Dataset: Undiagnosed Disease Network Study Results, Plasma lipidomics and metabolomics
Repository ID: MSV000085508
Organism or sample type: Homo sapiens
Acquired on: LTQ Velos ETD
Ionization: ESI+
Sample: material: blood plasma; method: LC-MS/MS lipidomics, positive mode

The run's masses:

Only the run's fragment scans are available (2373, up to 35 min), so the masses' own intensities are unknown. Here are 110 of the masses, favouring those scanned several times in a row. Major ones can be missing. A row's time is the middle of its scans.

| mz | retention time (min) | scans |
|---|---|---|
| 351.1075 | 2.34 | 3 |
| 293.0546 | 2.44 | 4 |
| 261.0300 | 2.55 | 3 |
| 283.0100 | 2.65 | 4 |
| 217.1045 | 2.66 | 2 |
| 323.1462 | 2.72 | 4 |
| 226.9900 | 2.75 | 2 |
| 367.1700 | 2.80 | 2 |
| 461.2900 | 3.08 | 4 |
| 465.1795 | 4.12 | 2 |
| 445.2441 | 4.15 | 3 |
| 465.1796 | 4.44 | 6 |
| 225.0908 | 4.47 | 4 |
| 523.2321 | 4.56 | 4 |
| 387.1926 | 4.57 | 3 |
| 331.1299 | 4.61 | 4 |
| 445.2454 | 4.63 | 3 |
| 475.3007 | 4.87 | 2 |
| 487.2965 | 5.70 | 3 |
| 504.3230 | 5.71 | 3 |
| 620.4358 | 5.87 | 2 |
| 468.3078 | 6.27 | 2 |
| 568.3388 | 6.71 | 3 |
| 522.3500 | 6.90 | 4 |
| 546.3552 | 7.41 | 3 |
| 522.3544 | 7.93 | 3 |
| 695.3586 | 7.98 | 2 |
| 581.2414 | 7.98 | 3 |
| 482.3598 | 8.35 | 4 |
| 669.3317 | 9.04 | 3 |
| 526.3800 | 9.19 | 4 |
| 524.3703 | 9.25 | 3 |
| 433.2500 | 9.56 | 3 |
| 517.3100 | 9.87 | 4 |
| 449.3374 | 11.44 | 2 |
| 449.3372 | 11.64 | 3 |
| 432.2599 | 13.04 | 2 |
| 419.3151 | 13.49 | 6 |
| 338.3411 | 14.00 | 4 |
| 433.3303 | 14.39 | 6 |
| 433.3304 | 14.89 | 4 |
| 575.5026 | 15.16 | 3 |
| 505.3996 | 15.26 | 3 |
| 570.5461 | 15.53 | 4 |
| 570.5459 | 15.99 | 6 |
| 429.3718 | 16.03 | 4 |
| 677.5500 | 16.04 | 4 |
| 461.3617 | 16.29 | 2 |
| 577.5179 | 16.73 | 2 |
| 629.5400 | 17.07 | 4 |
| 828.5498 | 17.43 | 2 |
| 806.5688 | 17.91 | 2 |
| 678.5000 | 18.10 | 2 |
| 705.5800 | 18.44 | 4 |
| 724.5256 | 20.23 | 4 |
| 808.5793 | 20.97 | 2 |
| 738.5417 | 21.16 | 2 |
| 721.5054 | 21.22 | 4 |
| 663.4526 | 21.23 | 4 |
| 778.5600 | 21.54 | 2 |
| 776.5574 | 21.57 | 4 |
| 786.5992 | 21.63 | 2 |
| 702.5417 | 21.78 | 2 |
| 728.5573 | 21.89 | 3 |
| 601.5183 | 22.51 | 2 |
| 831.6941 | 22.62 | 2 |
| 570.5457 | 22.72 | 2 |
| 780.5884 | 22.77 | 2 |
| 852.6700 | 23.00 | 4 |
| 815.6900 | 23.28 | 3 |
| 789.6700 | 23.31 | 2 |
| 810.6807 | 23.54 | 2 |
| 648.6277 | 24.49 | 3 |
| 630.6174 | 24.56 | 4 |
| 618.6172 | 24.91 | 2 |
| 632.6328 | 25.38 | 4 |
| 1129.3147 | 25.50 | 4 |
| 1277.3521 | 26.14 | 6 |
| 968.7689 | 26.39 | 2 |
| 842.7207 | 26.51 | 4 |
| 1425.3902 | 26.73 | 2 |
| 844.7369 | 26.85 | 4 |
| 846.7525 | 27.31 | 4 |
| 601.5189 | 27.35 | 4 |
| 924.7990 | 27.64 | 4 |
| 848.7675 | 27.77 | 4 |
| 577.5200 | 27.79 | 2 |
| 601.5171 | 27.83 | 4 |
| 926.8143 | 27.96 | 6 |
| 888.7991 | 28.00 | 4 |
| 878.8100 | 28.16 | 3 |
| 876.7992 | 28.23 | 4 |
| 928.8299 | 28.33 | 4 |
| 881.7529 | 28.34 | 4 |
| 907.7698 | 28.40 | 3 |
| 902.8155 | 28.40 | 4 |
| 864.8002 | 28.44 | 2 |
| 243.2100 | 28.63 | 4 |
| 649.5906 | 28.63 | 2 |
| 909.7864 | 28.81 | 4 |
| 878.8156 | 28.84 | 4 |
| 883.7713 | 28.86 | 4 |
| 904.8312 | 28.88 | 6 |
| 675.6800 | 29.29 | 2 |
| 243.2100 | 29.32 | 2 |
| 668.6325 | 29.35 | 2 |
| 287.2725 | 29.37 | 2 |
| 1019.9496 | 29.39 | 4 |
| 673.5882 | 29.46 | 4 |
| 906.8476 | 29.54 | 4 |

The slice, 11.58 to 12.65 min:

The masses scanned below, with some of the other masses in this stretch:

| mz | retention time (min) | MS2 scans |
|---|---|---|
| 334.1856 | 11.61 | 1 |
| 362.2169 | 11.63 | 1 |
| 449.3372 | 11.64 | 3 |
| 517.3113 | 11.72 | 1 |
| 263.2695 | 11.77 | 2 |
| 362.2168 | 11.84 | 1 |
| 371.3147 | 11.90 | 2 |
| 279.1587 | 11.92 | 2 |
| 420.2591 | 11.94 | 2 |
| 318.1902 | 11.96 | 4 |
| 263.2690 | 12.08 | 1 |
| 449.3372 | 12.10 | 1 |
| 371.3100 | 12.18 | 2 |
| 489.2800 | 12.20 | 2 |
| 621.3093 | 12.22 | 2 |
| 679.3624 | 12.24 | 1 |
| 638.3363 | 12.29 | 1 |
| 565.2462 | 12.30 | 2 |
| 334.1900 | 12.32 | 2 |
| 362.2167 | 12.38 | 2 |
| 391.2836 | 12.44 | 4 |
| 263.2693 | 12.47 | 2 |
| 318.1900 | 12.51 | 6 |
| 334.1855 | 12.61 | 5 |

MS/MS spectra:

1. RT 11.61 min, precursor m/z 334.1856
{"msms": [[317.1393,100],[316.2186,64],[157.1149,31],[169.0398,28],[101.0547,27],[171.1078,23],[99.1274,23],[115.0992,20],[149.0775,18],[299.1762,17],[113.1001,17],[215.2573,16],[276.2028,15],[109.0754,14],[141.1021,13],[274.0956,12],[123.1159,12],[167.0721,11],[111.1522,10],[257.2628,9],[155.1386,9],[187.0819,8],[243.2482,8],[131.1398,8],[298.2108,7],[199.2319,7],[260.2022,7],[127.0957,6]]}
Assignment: Best ion formula, uncertain: C15H28NO7+. A better scan would help confirm this. Much of the strong signal is not assigned to this ion.

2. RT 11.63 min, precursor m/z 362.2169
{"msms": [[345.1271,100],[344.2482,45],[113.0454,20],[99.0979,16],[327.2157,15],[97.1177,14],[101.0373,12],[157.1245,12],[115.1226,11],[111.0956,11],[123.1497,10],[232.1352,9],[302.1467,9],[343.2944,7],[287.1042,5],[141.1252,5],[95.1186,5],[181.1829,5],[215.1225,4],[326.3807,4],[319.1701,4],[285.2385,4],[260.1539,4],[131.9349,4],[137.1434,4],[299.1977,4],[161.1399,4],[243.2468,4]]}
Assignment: Ion formula C17H32NO7+; adduct and structure open. A better scan would help confirm this.

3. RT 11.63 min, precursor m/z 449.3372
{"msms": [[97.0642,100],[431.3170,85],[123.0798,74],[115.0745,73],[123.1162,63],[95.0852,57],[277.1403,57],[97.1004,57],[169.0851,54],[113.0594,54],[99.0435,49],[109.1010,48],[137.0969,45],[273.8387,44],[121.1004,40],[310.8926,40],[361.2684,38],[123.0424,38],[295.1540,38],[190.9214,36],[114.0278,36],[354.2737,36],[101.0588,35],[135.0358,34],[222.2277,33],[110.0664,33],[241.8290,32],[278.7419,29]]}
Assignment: Best ion formula, uncertain: C26H45N2O4+. A better scan would help confirm this.
Fragment ions: 95.0852 = C7H11+ | 97.0642 = C6H9O+ | 97.1004 = C7H13+ | 99.0435 = C5H7O2+ | 101.0588 = C5H9O2+ | 109.1010 = C8H13+ | 113.0594 = C6H9O2+ | 115.0745 = C6H11O2+ | 121.1004 = C9H13+ | 123.0798 = C8H11O+ | 123.1162 = C9H15+ | 137.0969 = C9H13O+ | 169.0851 = C9H13O3+

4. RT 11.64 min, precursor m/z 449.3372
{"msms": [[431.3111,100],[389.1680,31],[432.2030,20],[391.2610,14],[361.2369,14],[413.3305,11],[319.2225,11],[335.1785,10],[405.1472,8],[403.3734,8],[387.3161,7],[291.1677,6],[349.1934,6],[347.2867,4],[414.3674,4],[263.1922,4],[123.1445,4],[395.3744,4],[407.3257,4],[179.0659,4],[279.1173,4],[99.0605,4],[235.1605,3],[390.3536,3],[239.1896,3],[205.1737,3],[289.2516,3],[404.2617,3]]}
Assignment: Best ion formula, uncertain: C26H45N2O4+. A better scan would help confirm this.

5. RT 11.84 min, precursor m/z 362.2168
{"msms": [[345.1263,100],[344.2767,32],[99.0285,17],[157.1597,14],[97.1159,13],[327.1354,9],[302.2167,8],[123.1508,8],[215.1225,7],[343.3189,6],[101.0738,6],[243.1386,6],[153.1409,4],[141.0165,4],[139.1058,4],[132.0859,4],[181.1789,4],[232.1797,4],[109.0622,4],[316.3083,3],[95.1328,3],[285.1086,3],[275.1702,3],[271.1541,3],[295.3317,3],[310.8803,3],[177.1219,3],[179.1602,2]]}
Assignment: Ion formula C17H32NO7+; adduct and structure open. A better scan would help confirm this.

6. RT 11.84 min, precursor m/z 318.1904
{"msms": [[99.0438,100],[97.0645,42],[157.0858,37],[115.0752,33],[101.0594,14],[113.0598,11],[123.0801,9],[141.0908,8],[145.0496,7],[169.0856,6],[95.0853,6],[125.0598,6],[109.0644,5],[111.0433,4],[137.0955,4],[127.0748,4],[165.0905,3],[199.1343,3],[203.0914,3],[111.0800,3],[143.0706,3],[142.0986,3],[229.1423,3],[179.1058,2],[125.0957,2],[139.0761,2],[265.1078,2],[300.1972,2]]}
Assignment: C15H28NO6+; most likely C15H24O6 as [M+NH4]+. No structure assigned.
Candidates for C15H24O6 [M+NH4]+, with the chance of each: CC=COC1C(C2COC(C)(C)O2)OC2OC(C)(C)OC21 11% | not listed 89%
Fragment ions: 95.0853 = C7H11+ | 97.0645 = C6H9O+ | 99.0438 = C5H7O2+ | 101.0594 = C5H9O2+ | 109.0644 = C7H9O+ | 113.0598 = C6H9O2+ | 115.0752 = C6H11O2+ | 123.0801 = C8H11O+ (loss of C7H17NO5) | 125.0598 = C7H9O2+ (loss of C8H19NO4) | 141.0908 = C8H13O2+ (loss of C7H15NO4) | 145.0496 = C6H9O4+ (loss of C9H19NO2) | 157.0858 = C8H13O3+ (loss of C7H15NO3) | 169.0856 = C9H13O3+ (loss of C6H15NO3)

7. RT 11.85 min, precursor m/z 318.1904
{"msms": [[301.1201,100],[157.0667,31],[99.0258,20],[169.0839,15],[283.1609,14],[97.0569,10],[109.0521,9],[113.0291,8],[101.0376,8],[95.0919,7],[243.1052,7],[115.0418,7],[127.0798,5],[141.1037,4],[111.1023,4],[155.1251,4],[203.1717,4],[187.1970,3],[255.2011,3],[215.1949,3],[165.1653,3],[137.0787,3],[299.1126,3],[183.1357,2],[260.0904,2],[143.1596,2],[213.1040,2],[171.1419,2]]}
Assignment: Ion formula C15H28NO6+; adduct and structure open. A better scan would help confirm this. Much of the strong signal is not assigned to this ion.

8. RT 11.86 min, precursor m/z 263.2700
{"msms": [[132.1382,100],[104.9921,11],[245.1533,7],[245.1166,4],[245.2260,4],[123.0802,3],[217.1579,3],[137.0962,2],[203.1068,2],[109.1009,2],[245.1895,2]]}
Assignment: Best ion formula, uncertain: C14H35N2O2+.
Fragment ions: 132.1382 = C7H18NO+ (loss of C7H17NO)

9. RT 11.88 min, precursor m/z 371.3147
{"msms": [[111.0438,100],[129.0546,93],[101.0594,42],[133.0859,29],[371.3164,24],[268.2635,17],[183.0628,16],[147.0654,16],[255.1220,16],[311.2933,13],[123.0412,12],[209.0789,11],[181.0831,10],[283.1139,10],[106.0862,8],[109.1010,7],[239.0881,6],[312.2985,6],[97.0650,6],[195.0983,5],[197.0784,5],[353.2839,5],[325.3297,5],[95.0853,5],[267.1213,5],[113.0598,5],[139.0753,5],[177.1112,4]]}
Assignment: [M+H]+ of C22H42O4; best candidate, uncertain: Di(2-ethylhexyl) adipate, CCCCC(CC)COC(=O)CCCCC(=O)OCC(CC)CCCC. Class: Fatty Acyls.
Candidates for C22H42O4 [M+H]+, with the chance of each: Di(2-ethylhexyl) adipate, CCCCC(CC)COC(=O)CCCCC(=O)OCC(CC)CCCC 66% | Dioctyl adipate, CCCCCCCCOC(=O)CCCCC(=O)OCCCCCCCC 11% | not listed 23%
Fragment ions: 95.0853 = C7H11+ | 97.0650 = C6H9O+ | 101.0594 = C5H9O2+ | 109.1010 = C8H13+ | 111.0438 = C6H7O2+ | 113.0598 = C6H9O2+ | 129.0546 = C6H9O3+ | 139.0753 = C8H11O2+ | 147.0654 = C6H11O4+ | 311.2933 = C20H39O2+ (loss of C2H4O2) | 371.3164 = C22H43O4+ precursor

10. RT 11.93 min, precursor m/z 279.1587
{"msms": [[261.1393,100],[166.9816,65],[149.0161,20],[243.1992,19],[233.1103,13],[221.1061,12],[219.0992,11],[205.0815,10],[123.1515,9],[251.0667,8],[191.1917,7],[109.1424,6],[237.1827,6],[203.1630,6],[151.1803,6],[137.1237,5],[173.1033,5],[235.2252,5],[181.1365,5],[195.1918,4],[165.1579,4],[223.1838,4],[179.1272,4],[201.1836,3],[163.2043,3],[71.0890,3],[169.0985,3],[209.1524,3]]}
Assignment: Ion formula C16H23O4+; adduct and structure open. A better scan would help confirm this. Much of the strong signal is not assigned to this ion.

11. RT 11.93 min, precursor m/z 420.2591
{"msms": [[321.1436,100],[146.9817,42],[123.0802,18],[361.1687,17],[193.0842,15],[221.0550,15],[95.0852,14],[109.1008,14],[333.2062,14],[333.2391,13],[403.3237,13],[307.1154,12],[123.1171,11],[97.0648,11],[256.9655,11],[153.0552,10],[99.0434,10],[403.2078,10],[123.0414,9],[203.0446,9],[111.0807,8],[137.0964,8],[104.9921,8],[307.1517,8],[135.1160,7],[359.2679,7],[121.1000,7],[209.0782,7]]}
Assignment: Fragments with one fitting formula: 137.0964 C9H13O+, 123.1171 C9H15+, 123.0802 C8H11O+, 111.0807 C7H11O+, 109.1008 C8H13+, 97.0648 C6H9O+, 95.0852 C7H11+.

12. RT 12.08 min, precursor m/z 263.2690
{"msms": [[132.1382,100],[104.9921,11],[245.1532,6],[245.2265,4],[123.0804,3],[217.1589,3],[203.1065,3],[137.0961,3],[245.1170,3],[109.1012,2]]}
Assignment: Best ion formula, uncertain: C14H35N2O2+.
Fragment ions: 132.1382 = C7H18NO+ (loss of C7H17NO)

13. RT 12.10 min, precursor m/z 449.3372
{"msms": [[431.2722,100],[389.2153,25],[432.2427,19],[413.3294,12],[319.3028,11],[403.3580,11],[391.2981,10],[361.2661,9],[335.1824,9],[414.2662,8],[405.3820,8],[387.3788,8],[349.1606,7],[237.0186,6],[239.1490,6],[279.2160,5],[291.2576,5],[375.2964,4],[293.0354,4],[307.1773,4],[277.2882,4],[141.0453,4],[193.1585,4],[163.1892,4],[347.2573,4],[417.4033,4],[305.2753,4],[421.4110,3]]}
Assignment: Best ion formula, uncertain: C26H45N2O4+. A better scan would help confirm this. Much of the strong signal is not assigned to this ion.

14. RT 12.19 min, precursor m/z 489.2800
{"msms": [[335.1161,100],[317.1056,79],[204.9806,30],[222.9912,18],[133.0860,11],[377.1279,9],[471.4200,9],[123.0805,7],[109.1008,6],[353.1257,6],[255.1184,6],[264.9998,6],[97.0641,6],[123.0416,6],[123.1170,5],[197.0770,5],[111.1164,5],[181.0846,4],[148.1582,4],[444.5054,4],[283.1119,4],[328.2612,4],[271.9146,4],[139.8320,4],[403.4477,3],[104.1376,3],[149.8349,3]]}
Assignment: Fragments with one fitting formula: 133.0860 C6H13O3+, 123.1170 C9H15+, 123.0805 C8H11O+, 109.1008 C8H13+.

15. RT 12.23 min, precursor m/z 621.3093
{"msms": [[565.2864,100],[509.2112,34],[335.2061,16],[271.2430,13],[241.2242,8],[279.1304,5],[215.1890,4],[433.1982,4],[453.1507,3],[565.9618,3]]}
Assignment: Ion formula C33H51O7P2+; adduct and structure open. A better scan would help confirm this.

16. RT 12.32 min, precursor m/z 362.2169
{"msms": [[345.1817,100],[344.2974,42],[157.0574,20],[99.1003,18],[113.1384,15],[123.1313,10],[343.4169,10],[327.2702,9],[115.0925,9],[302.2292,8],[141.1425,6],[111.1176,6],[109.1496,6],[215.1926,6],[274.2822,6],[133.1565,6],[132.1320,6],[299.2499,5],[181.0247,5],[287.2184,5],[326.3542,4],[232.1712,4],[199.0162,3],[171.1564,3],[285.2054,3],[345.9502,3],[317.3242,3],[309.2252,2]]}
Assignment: Ion formula C17H32NO7+; adduct and structure open. A better scan would help confirm this.

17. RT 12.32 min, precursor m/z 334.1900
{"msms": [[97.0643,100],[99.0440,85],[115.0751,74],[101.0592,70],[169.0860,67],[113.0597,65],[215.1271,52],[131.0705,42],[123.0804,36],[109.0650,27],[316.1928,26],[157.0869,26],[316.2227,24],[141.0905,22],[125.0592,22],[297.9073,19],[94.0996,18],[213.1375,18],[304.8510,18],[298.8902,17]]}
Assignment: Fragments with one fitting formula: 169.0860 C9H13O3+, 141.0905 C8H13O2+, 131.0705 C6H11O3+, 125.0592 C7H9O2+, 123.0804 C8H11O+, 115.0751 C6H11O2+, 113.0597 C6H9O2+, 109.0650 C7H9O+, 101.0592 C5H9O2+, 99.0440 C5H7O2+, 97.0643 C6H9O+.

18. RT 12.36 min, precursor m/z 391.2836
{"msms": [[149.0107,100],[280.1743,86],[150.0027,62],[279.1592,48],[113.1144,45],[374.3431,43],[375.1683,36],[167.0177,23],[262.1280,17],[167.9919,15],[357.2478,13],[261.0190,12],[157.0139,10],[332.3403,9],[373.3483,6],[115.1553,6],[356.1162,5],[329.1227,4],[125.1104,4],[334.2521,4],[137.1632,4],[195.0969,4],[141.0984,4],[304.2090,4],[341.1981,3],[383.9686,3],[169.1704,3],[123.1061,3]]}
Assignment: Best ion formula, uncertain: C24H39O4+. Much of the strong signal is not assigned to this ion.

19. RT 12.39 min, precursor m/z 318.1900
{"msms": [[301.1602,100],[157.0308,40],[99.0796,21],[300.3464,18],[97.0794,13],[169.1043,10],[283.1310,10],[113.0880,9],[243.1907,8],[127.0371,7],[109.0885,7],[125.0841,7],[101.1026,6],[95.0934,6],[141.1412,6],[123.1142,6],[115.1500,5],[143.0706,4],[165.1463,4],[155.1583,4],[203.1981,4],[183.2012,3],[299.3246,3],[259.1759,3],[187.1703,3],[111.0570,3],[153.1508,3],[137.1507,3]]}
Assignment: Ion formula C15H28NO6+; adduct and structure open. A better scan would help confirm this.

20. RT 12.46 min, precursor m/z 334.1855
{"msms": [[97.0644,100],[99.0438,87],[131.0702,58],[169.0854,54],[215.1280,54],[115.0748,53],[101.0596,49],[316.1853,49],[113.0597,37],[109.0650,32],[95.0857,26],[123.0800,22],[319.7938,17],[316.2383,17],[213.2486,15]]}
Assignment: Best ion formula, uncertain: C15H28NO7+. The call may need more than this one scan.
Fragment ions: 95.0857 = C7H11+ | 97.0644 = C6H9O+ | 99.0438 = C5H7O2+ | 101.0596 = C5H9O2+ | 109.0650 = C7H9O+ | 113.0597 = C6H9O2+ | 115.0748 = C6H11O2+ | 123.0800 = C8H11O+ | 131.0702 = C6H11O3+ | 169.0854 = C9H13O3+ (loss of C6H15NO4) | 215.1280 = C11H19O4+ (loss of C4H9NO3)

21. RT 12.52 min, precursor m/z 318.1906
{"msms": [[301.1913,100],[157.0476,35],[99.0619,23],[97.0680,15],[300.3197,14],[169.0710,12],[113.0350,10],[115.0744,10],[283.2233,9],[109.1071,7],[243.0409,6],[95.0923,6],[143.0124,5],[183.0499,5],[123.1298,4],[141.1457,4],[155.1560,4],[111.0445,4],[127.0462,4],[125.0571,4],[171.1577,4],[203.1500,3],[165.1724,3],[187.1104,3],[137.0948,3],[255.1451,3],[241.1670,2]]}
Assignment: Ion formula C15H28NO6+; adduct and structure open. A better scan would help confirm this.

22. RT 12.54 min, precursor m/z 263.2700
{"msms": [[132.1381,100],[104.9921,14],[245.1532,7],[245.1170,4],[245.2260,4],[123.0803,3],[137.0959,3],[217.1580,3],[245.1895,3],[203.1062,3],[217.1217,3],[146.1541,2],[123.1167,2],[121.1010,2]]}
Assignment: Best ion formula, uncertain: C14H35N2O2+.
Fragment ions: 132.1381 = C7H18NO+ (loss of C7H17NO)

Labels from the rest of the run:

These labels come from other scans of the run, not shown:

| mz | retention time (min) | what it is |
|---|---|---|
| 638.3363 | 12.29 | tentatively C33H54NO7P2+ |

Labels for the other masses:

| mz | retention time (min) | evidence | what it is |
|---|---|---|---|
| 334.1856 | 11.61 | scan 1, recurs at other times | tentatively C15H28NO7+ (the spectrum may be mixed) (perhaps background, or a peak's tail) |
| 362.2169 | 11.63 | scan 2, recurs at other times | probably C17H32NO7+ (perhaps background, or a peak's tail) |
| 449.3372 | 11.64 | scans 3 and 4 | tentatively C26H45N2O4+ |
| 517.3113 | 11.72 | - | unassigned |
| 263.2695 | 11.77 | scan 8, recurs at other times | tentatively C14H35N2O2+ (perhaps background, or a peak's tail) |
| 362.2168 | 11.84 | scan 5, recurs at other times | probably C17H32NO7+ (perhaps background, or a peak's tail) |
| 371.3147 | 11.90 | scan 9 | tentatively Di(2-ethylhexyl) adipate, C22H42O4 [M+H]+, usually a lab contaminant |
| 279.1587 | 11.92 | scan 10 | probably C16H23O4+ (the spectrum may be mixed) |
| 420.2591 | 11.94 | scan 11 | unassigned |
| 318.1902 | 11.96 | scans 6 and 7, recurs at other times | probably C15H24O6 [M+NH4]+ (perhaps background, or a peak's tail) |
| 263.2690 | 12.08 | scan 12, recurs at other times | tentatively C14H35N2O2+ (perhaps background, or a peak's tail) |
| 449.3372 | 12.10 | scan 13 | tentatively C26H45N2O4+ (the spectrum may be mixed) |
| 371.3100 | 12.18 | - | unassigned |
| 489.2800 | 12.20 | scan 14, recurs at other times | unassigned (perhaps background, or a peak's tail) |
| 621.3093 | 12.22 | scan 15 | probably C33H51O7P2+ |
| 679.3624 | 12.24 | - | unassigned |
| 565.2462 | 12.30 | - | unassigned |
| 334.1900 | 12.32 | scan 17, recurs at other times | unassigned (perhaps background, or a peak's tail) |
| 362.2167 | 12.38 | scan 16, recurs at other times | probably C17H32NO7+ (perhaps background, or a peak's tail) |
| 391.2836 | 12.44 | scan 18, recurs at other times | tentatively C24H39O4+ (the spectrum may be mixed) (perhaps background, or a peak's tail) |
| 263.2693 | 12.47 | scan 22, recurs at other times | tentatively C14H35N2O2+ (perhaps background, or a peak's tail) |
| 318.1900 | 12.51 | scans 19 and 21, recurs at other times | probably C15H28NO6+ (perhaps background, or a peak's tail) |
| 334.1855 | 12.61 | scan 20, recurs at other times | tentatively C15H28NO7+ (perhaps background, or a peak's tail) |